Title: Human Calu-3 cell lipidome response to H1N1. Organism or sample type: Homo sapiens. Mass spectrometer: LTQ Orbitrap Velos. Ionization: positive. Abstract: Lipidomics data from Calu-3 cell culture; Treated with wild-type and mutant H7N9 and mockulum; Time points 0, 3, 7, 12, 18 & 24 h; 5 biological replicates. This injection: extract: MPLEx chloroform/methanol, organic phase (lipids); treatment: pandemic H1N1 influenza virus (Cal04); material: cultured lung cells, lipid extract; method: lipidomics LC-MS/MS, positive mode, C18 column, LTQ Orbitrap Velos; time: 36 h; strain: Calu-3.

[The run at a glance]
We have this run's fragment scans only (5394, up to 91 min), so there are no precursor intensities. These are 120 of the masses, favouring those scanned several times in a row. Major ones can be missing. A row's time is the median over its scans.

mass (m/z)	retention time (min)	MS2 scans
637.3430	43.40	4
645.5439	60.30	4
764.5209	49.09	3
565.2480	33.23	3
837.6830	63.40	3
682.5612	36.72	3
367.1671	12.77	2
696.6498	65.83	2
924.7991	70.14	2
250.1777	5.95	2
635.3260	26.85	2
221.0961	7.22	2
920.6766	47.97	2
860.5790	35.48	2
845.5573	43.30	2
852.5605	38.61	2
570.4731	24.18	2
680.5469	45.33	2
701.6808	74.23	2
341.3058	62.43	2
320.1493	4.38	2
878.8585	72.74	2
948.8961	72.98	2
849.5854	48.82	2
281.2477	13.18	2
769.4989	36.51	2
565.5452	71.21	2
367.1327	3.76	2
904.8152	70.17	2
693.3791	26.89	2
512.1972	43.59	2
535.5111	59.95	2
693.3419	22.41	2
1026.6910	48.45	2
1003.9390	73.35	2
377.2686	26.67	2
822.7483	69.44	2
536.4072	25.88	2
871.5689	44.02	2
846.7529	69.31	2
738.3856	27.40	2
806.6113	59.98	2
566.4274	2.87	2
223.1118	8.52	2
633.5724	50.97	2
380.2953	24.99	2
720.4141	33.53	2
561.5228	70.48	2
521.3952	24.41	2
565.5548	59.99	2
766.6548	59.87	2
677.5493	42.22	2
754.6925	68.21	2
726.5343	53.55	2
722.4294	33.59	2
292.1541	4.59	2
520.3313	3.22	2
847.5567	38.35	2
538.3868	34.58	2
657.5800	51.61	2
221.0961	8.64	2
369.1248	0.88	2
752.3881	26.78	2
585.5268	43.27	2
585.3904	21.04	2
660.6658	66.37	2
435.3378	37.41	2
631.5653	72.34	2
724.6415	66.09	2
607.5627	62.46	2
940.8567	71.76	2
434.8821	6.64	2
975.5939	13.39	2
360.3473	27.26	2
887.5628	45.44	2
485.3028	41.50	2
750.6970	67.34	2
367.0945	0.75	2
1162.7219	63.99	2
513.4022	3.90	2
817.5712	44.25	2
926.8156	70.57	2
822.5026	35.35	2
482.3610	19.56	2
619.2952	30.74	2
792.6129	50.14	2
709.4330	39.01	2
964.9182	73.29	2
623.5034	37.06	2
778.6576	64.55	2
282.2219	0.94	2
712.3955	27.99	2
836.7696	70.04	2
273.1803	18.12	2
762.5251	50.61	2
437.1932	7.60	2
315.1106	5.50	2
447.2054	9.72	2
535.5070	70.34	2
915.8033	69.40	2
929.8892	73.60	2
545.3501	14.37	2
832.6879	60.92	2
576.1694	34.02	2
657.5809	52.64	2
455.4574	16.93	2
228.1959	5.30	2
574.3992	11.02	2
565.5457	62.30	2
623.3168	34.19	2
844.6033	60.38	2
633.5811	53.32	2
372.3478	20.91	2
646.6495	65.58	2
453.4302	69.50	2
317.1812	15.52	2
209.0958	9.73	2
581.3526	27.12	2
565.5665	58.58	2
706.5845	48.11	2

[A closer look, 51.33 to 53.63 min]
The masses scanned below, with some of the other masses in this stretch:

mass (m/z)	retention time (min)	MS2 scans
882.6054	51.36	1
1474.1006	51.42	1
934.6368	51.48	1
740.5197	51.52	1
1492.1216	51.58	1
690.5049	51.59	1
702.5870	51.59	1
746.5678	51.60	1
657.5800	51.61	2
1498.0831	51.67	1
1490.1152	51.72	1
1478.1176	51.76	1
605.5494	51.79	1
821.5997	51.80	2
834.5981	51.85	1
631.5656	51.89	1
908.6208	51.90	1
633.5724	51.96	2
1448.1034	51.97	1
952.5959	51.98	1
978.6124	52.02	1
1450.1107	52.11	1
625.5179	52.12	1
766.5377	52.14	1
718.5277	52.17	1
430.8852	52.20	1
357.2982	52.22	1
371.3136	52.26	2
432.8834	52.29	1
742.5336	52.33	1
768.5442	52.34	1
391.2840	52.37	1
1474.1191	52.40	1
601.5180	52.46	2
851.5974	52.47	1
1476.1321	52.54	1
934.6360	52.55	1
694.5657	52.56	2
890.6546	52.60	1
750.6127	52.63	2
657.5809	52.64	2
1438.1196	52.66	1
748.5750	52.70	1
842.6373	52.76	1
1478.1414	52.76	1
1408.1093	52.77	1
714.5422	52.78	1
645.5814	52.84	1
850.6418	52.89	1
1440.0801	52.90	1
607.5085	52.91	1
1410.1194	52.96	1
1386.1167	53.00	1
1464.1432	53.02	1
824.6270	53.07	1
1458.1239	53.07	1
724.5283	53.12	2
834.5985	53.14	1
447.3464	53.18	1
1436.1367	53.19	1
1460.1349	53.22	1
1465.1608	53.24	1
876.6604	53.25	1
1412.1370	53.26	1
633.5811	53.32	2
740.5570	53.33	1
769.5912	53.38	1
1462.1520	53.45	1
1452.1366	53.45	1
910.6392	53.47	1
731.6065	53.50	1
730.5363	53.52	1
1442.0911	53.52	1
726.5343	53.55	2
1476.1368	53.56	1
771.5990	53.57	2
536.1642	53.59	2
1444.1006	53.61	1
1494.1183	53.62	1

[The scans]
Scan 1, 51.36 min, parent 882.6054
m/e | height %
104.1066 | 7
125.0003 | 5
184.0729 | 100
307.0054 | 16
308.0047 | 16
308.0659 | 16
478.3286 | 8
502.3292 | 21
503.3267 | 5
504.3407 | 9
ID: Level 3: PC 44:10 | C52H84NO8P | [M+H]+. Only the total of carbons and double bonds is known.
Peak formulas, by exact mass: 503.3267 = C30H48O4P+ | 308.0659 = C11H17O8P+• | 184.0729 = C5H15NO4P+ | 125.0003 = C2H6O4P+ | 104.1066 = C5H14NO+

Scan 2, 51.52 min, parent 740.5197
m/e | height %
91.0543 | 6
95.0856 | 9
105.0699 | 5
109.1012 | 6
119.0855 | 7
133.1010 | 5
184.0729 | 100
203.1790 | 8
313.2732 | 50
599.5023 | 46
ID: Composition C41H75NO8P+; not identified further. Class: Glycerophospholipids.
Peak formulas, by exact mass: 599.5023 = C39H67O4+ | 313.2732 = C19H37O3+ | 203.1790 = C15H23+ | 184.0729 = C5H15NO4P+ | 133.1010 = C10H13+ | 119.0855 = C9H11+ | 109.1012 = C8H13+ | 105.0699 = C8H9+ | 95.0856 = C7H11+ | 91.0543 = C7H7+

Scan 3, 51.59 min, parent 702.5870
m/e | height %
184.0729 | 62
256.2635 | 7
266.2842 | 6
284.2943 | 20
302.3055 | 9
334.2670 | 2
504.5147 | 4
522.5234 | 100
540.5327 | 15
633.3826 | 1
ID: Lipid HexCer 34:0;O2 (C40H79NO8, [M+H]+), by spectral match. Only the total of carbons and double bonds is known.
Peak formulas, by exact mass: 522.5234 = C34H68NO2+ | 504.5147 = C34H66NO+ | 302.3055 = C18H40NO2+ | 284.2943 = C18H38NO+ | 266.2842 = C18H36N+ | 256.2635 = C16H34NO+

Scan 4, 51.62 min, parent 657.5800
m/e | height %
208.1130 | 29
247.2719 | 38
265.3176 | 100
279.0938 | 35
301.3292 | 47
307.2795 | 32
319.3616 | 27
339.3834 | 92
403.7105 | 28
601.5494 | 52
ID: Composition C43H77O4+; not identified further. This scan alone may not settle the call.

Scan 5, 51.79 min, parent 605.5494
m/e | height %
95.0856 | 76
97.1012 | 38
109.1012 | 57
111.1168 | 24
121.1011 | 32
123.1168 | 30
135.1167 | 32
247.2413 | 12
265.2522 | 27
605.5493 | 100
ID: C39H73O4+; most likely C39H74O5 as [M+H-H2O]+. No structure assigned. Class: Glycerolipids.
Peak formulas, by exact mass: 605.5493 = C39H73O4+ (precursor) | 265.2522 = C18H33O+ | 247.2413 = C18H31+ | 135.1167 = C10H15+ | 123.1168 = C9H15+ | 121.1011 = C9H13+ | 111.1168 = C8H15+ | 109.1012 = C8H13+ | 97.1012 = C7H13+ | 95.0856 = C7H11+

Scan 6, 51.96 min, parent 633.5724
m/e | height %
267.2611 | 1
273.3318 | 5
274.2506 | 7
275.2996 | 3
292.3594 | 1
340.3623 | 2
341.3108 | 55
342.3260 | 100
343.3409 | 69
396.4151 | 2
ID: Composition C41H75O4+; not identified further. The selected precursor is its M+2 isotope peak.

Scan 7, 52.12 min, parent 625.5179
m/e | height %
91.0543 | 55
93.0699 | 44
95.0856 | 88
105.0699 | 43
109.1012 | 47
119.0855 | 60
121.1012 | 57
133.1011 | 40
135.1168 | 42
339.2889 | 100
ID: Composition C41H69O4+; not identified further. Class: Glycerolipids.
Peak formulas, by exact mass: 339.2889 = C21H39O3+ | 135.1168 = C10H15+ | 133.1011 = C10H13+ | 121.1012 = C9H13+ | 119.0855 = C9H11+ | 109.1012 = C8H13+ | 105.0699 = C8H9+ | 95.0856 = C7H11+ | 93.0699 = C7H9+ | 91.0543 = C7H7+

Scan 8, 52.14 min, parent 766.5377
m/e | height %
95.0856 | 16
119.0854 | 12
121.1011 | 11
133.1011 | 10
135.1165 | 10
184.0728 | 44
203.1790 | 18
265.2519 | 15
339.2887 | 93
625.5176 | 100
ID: Composition C43H77NO8P+; not identified further. Class: Glycerophospholipids.
Peak formulas, by exact mass: 625.5176 = C41H69O4+ | 339.2887 = C21H39O3+ | 265.2519 = C18H33O+ | 203.1790 = C15H23+ | 184.0728 = C5H15NO4P+ | 135.1165 = C10H15+ | 133.1011 = C10H13+ | 121.1011 = C9H13+ | 119.0854 = C9H11+ | 95.0856 = C7H11+

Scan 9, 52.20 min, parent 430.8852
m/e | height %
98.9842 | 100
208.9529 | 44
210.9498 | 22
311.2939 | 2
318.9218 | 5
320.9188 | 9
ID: Likely inorganic or metal-containing ion.

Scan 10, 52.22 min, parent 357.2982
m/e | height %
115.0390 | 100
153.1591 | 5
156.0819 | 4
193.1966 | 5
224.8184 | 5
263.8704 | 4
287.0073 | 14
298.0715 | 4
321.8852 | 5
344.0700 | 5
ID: Best ion formula, uncertain: C21H41O4+. This scan alone may not settle the call.
Peak formulas, by exact mass: 115.0390 = C5H7O3+

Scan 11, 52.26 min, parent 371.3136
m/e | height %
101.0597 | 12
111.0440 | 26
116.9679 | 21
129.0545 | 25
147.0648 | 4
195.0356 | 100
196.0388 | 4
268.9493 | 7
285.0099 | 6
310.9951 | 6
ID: Composition C22H43O4+; not identified further. Some main peaks are unassigned, so the spectrum may be mixed.

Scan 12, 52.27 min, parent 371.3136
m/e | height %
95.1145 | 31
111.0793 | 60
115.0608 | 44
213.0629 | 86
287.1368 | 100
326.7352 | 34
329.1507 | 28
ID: Composition C22H43O4+; not identified further. This scan alone may not settle the call.

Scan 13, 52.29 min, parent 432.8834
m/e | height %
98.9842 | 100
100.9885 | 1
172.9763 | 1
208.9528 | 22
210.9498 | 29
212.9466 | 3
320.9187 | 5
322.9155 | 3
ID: Likely inorganic or metal-containing ion.

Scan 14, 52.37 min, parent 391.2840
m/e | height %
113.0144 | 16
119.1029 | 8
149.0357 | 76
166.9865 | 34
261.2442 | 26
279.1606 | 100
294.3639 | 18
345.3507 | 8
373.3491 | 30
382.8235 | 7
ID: Best ion formula, uncertain: C24H39O4+. This scan alone may not settle the call.

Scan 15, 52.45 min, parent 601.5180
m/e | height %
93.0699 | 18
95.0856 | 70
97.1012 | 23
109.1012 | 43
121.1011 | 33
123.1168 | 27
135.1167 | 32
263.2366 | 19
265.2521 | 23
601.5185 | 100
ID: C39H69O4+; most likely C39H70O5 as [M+H-H2O]+. No structure assigned.
Peak formulas, by exact mass: 601.5185 = C39H69O4+ (precursor) | 265.2521 = C18H33O+ | 263.2366 = C18H31O+ | 135.1167 = C10H15+ | 123.1168 = C9H15+ | 121.1011 = C9H13+ | 109.1012 = C8H13+ | 97.1012 = C7H13+ | 95.0856 = C7H11+ | 93.0699 = C7H9+

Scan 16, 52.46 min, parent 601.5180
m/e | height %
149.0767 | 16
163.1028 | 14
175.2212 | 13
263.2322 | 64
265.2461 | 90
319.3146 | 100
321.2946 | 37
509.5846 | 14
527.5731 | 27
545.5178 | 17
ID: Best ion formula, uncertain: C39H69O4+.

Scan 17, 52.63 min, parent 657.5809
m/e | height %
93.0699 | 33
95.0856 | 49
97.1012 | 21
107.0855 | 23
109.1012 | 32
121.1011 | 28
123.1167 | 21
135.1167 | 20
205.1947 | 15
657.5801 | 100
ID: C43H77O4+; most likely C43H78O5 as [M+H-H2O]+. No structure assigned.
Peak formulas, by exact mass: 657.5801 = C43H77O4+ (precursor) | 205.1947 = C15H25+ | 135.1167 = C10H15+ | 123.1167 = C9H15+ | 121.1011 = C9H13+ | 109.1012 = C8H13+ | 107.0855 = C8H11+ | 97.1012 = C7H13+ | 95.0856 = C7H11+ | 93.0699 = C7H9+

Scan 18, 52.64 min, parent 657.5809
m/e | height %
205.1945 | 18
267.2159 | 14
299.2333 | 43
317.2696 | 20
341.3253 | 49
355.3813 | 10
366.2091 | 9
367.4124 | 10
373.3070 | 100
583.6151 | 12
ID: Composition C43H77O4+; not identified further. This scan alone may not settle the call.

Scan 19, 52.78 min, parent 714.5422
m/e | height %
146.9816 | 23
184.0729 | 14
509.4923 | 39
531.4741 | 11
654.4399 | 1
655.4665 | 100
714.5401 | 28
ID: Likely the lipid PC O-30:0 (C38H78NO7P, [M+Na]+).
Peak formulas, by exact mass: 714.5401 = C38H78NNaO7P+ (precursor) | 655.4665 = C35H69NaO7P+ | 509.4923 = C33H65O3+ | 146.9816 = C2H5NaO4P+

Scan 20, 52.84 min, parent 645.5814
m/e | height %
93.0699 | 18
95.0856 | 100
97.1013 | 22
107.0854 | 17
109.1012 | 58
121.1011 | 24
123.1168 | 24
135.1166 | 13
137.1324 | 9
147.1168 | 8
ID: C42H77O4+; most likely C42H78O5 as [M+H-H2O]+. No structure assigned. Class: Glycerolipids.
Peak formulas, by exact mass: 147.1168 = C11H15+ | 137.1324 = C10H17+ | 135.1166 = C10H15+ | 123.1168 = C9H15+ | 121.1011 = C9H13+ | 109.1012 = C8H13+ | 107.0854 = C8H11+ | 97.1013 = C7H13+ | 95.0856 = C7H11+ | 93.0699 = C7H9+

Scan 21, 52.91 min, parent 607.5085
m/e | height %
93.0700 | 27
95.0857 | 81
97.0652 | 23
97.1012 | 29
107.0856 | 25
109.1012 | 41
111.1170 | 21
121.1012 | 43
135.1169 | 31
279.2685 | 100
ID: Best ion formula, uncertain: C41H67O3+.
Peak formulas, by exact mass: 279.2685 = C19H35O+ | 135.1169 = C10H15+ | 121.1012 = C9H13+ | 111.1170 = C8H15+ | 109.1012 = C8H13+ | 107.0856 = C8H11+ | 97.1012 = C7H13+ | 97.0652 = C6H9O+ | 95.0857 = C7H11+ | 93.0700 = C7H9+

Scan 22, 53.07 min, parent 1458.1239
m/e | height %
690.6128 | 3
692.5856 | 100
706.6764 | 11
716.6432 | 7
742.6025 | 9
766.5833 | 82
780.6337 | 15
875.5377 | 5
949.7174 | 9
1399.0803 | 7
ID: Best ion formula, uncertain: C80H160N2NaO14P2+. This ion alone may not settle the call. Some main peaks are unassigned, so the spectrum may be mixed.

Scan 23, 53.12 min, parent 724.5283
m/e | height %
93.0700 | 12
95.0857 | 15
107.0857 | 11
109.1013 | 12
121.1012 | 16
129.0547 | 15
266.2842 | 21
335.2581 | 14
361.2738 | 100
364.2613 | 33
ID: Composition C41H75NO7P+; not identified further. Class: Glycerophospholipids.
Peak formulas, by exact mass: 361.2738 = C23H37O3+ | 335.2581 = C21H35O3+ | 266.2842 = C18H36N+ | 129.0547 = C6H9O3+ | 121.1012 = C9H13+ | 109.1013 = C8H13+ | 107.0857 = C8H11+ | 95.0857 = C7H11+ | 93.0700 = C7H9+

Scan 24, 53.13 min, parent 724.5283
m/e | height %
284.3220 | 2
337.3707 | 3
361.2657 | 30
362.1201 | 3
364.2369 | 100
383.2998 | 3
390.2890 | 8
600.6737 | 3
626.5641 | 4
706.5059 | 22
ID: Composition C41H75NO7P+; not identified further. Class: Glycerophospholipids. This scan alone may not settle the call.

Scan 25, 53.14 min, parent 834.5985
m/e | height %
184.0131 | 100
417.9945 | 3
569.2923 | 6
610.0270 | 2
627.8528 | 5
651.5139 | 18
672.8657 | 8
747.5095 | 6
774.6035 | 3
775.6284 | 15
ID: Best ion formula, uncertain: C48H85NO8P+. This scan alone may not settle the call.

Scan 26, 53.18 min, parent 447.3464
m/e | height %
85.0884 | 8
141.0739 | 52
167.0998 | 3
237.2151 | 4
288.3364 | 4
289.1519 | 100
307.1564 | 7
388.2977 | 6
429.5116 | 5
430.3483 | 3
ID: Best ion formula, uncertain: C28H47O4+. This scan alone may not settle the call. Some main peaks are unassigned, so the spectrum may be mixed.

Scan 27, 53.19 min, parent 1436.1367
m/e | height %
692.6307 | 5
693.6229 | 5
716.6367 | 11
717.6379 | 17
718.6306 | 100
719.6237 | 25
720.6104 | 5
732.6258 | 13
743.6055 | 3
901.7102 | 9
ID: Best ion formula, uncertain: C80H161N2O14P2+. This ion alone may not settle the call. Some main peaks are unassigned, so the spectrum may be mixed.

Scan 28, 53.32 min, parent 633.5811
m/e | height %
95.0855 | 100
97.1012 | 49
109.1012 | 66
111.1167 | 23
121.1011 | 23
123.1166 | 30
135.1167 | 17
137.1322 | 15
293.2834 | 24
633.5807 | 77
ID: Best ion formula, uncertain: C41H77O4+.
Peak formulas, by exact mass: 633.5807 = C41H77O4+ (precursor) | 293.2834 = C20H37O+ | 137.1322 = C10H17+ | 135.1167 = C10H15+ | 123.1166 = C9H15+ | 121.1011 = C9H13+ | 111.1167 = C8H15+ | 109.1012 = C8H13+ | 97.1012 = C7H13+ | 95.0855 = C7H11+

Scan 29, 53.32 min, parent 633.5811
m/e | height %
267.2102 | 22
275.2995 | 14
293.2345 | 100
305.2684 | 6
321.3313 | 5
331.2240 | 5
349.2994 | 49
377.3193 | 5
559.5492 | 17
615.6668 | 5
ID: Best ion formula, uncertain: C41H77O4+. This scan alone may not settle the call.

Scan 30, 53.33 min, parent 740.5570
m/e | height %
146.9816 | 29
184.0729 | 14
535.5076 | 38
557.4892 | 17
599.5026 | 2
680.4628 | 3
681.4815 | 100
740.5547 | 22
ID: Tentatively the lipid PC O-32:1 (C40H80NO7P, [M+Na]+).
Peak formulas, by exact mass: 740.5547 = C40H80NNaO7P+ (precursor) | 681.4815 = C37H71NaO7P+ | 557.4892 = C35H66NaO3+ | 146.9816 = C2H5NaO4P+

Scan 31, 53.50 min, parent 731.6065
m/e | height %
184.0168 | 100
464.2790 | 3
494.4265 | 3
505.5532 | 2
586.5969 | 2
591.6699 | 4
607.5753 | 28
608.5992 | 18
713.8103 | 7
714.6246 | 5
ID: Best ion formula, uncertain: C41H84N2O6P+. This scan alone may not settle the call.

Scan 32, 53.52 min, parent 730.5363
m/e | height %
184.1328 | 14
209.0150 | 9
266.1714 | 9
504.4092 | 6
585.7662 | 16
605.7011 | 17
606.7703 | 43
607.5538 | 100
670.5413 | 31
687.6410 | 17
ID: Best ion formula, uncertain: C40H77NO8P+. This scan alone may not settle the call.

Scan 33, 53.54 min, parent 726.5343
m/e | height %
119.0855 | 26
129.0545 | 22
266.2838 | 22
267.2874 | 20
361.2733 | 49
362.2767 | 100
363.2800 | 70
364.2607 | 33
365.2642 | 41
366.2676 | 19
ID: Small ions: 119.0855 C9H11+.

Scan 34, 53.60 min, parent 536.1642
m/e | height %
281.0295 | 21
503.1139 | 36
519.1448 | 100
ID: Likely siloxane background ion. This scan alone may not settle the call.

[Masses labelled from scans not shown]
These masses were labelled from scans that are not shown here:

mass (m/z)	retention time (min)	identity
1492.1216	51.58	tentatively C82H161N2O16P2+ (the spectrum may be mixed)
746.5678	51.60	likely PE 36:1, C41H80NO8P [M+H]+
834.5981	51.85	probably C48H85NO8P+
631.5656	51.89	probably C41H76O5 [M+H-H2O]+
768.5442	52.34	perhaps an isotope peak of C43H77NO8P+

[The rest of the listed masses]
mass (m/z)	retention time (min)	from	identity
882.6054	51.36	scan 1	PC 44:10, C52H84NO8P [M+H]+
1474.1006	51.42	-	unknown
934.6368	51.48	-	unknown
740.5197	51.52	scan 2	C41H75NO8P+
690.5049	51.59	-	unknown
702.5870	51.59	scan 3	putatively HexCer 34:0;O2, C40H79NO8 [M+H]+
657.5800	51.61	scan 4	probably C43H77O4+
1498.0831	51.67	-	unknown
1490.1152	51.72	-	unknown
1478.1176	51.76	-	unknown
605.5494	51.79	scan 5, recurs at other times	probably C39H74O5 [M+H-H2O]+ (perhaps background, or a peak's tail)
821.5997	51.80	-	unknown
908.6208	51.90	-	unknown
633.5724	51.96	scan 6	perhaps an isotope peak of C41H75O4+
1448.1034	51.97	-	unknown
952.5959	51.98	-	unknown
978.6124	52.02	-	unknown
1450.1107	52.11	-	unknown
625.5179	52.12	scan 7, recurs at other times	C41H69O4+ (perhaps background, or a peak's tail)
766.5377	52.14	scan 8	C43H77NO8P+
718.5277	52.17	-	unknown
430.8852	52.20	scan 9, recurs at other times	probably an inorganic or metal-containing ion (perhaps background, or a peak's tail)
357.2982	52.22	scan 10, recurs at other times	tentatively C21H41O4+ (perhaps background, or a peak's tail)
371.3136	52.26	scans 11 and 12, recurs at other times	probably C22H43O4+ (the spectrum may be mixed) (perhaps background, or a peak's tail)
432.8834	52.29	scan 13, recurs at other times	probably an inorganic or metal-containing ion (perhaps background, or a peak's tail)
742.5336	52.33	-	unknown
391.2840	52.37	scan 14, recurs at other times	tentatively C24H39O4+ (perhaps background, or a peak's tail)
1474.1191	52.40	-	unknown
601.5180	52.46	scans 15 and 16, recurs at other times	probably C39H70O5 [M+H-H2O]+ (perhaps background, or a peak's tail)
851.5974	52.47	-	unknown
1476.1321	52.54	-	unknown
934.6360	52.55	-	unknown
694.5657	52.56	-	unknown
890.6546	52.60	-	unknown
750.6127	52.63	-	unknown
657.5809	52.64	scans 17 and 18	probably C43H78O5 [M+H-H2O]+
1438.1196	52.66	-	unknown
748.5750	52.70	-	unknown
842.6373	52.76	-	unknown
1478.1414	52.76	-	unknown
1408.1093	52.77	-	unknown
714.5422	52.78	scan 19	likely PC O-30:0, C38H78NO7P [M+Na]+
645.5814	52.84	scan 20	probably C42H78O5 [M+H-H2O]+
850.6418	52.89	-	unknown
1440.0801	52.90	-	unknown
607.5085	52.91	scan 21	tentatively C41H67O3+
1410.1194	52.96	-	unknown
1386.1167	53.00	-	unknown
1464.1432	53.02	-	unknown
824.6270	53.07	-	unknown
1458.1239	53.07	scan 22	tentatively C80H160N2NaO14P2+ (the spectrum may be mixed)
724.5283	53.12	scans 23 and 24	C41H75NO7P+
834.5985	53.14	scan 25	tentatively C48H85NO8P+
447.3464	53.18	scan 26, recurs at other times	tentatively C28H47O4+ (the spectrum may be mixed) (perhaps background, or a peak's tail)
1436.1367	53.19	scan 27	tentatively C80H161N2O14P2+ (the spectrum may be mixed)
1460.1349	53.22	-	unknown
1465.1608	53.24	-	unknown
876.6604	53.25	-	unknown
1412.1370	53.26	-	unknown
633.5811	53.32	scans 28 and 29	tentatively C41H77O4+
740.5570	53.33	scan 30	tentatively PC O-32:1, C40H80NO7P [M+Na]+
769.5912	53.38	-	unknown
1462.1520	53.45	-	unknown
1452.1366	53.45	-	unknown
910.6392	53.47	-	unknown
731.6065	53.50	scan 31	tentatively C41H84N2O6P+
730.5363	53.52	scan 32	tentatively C40H77NO8P+
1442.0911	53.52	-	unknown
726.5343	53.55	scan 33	unknown
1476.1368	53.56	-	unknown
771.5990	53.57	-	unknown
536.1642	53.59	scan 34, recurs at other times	probably a siloxane background ion (perhaps background, or a peak's tail)
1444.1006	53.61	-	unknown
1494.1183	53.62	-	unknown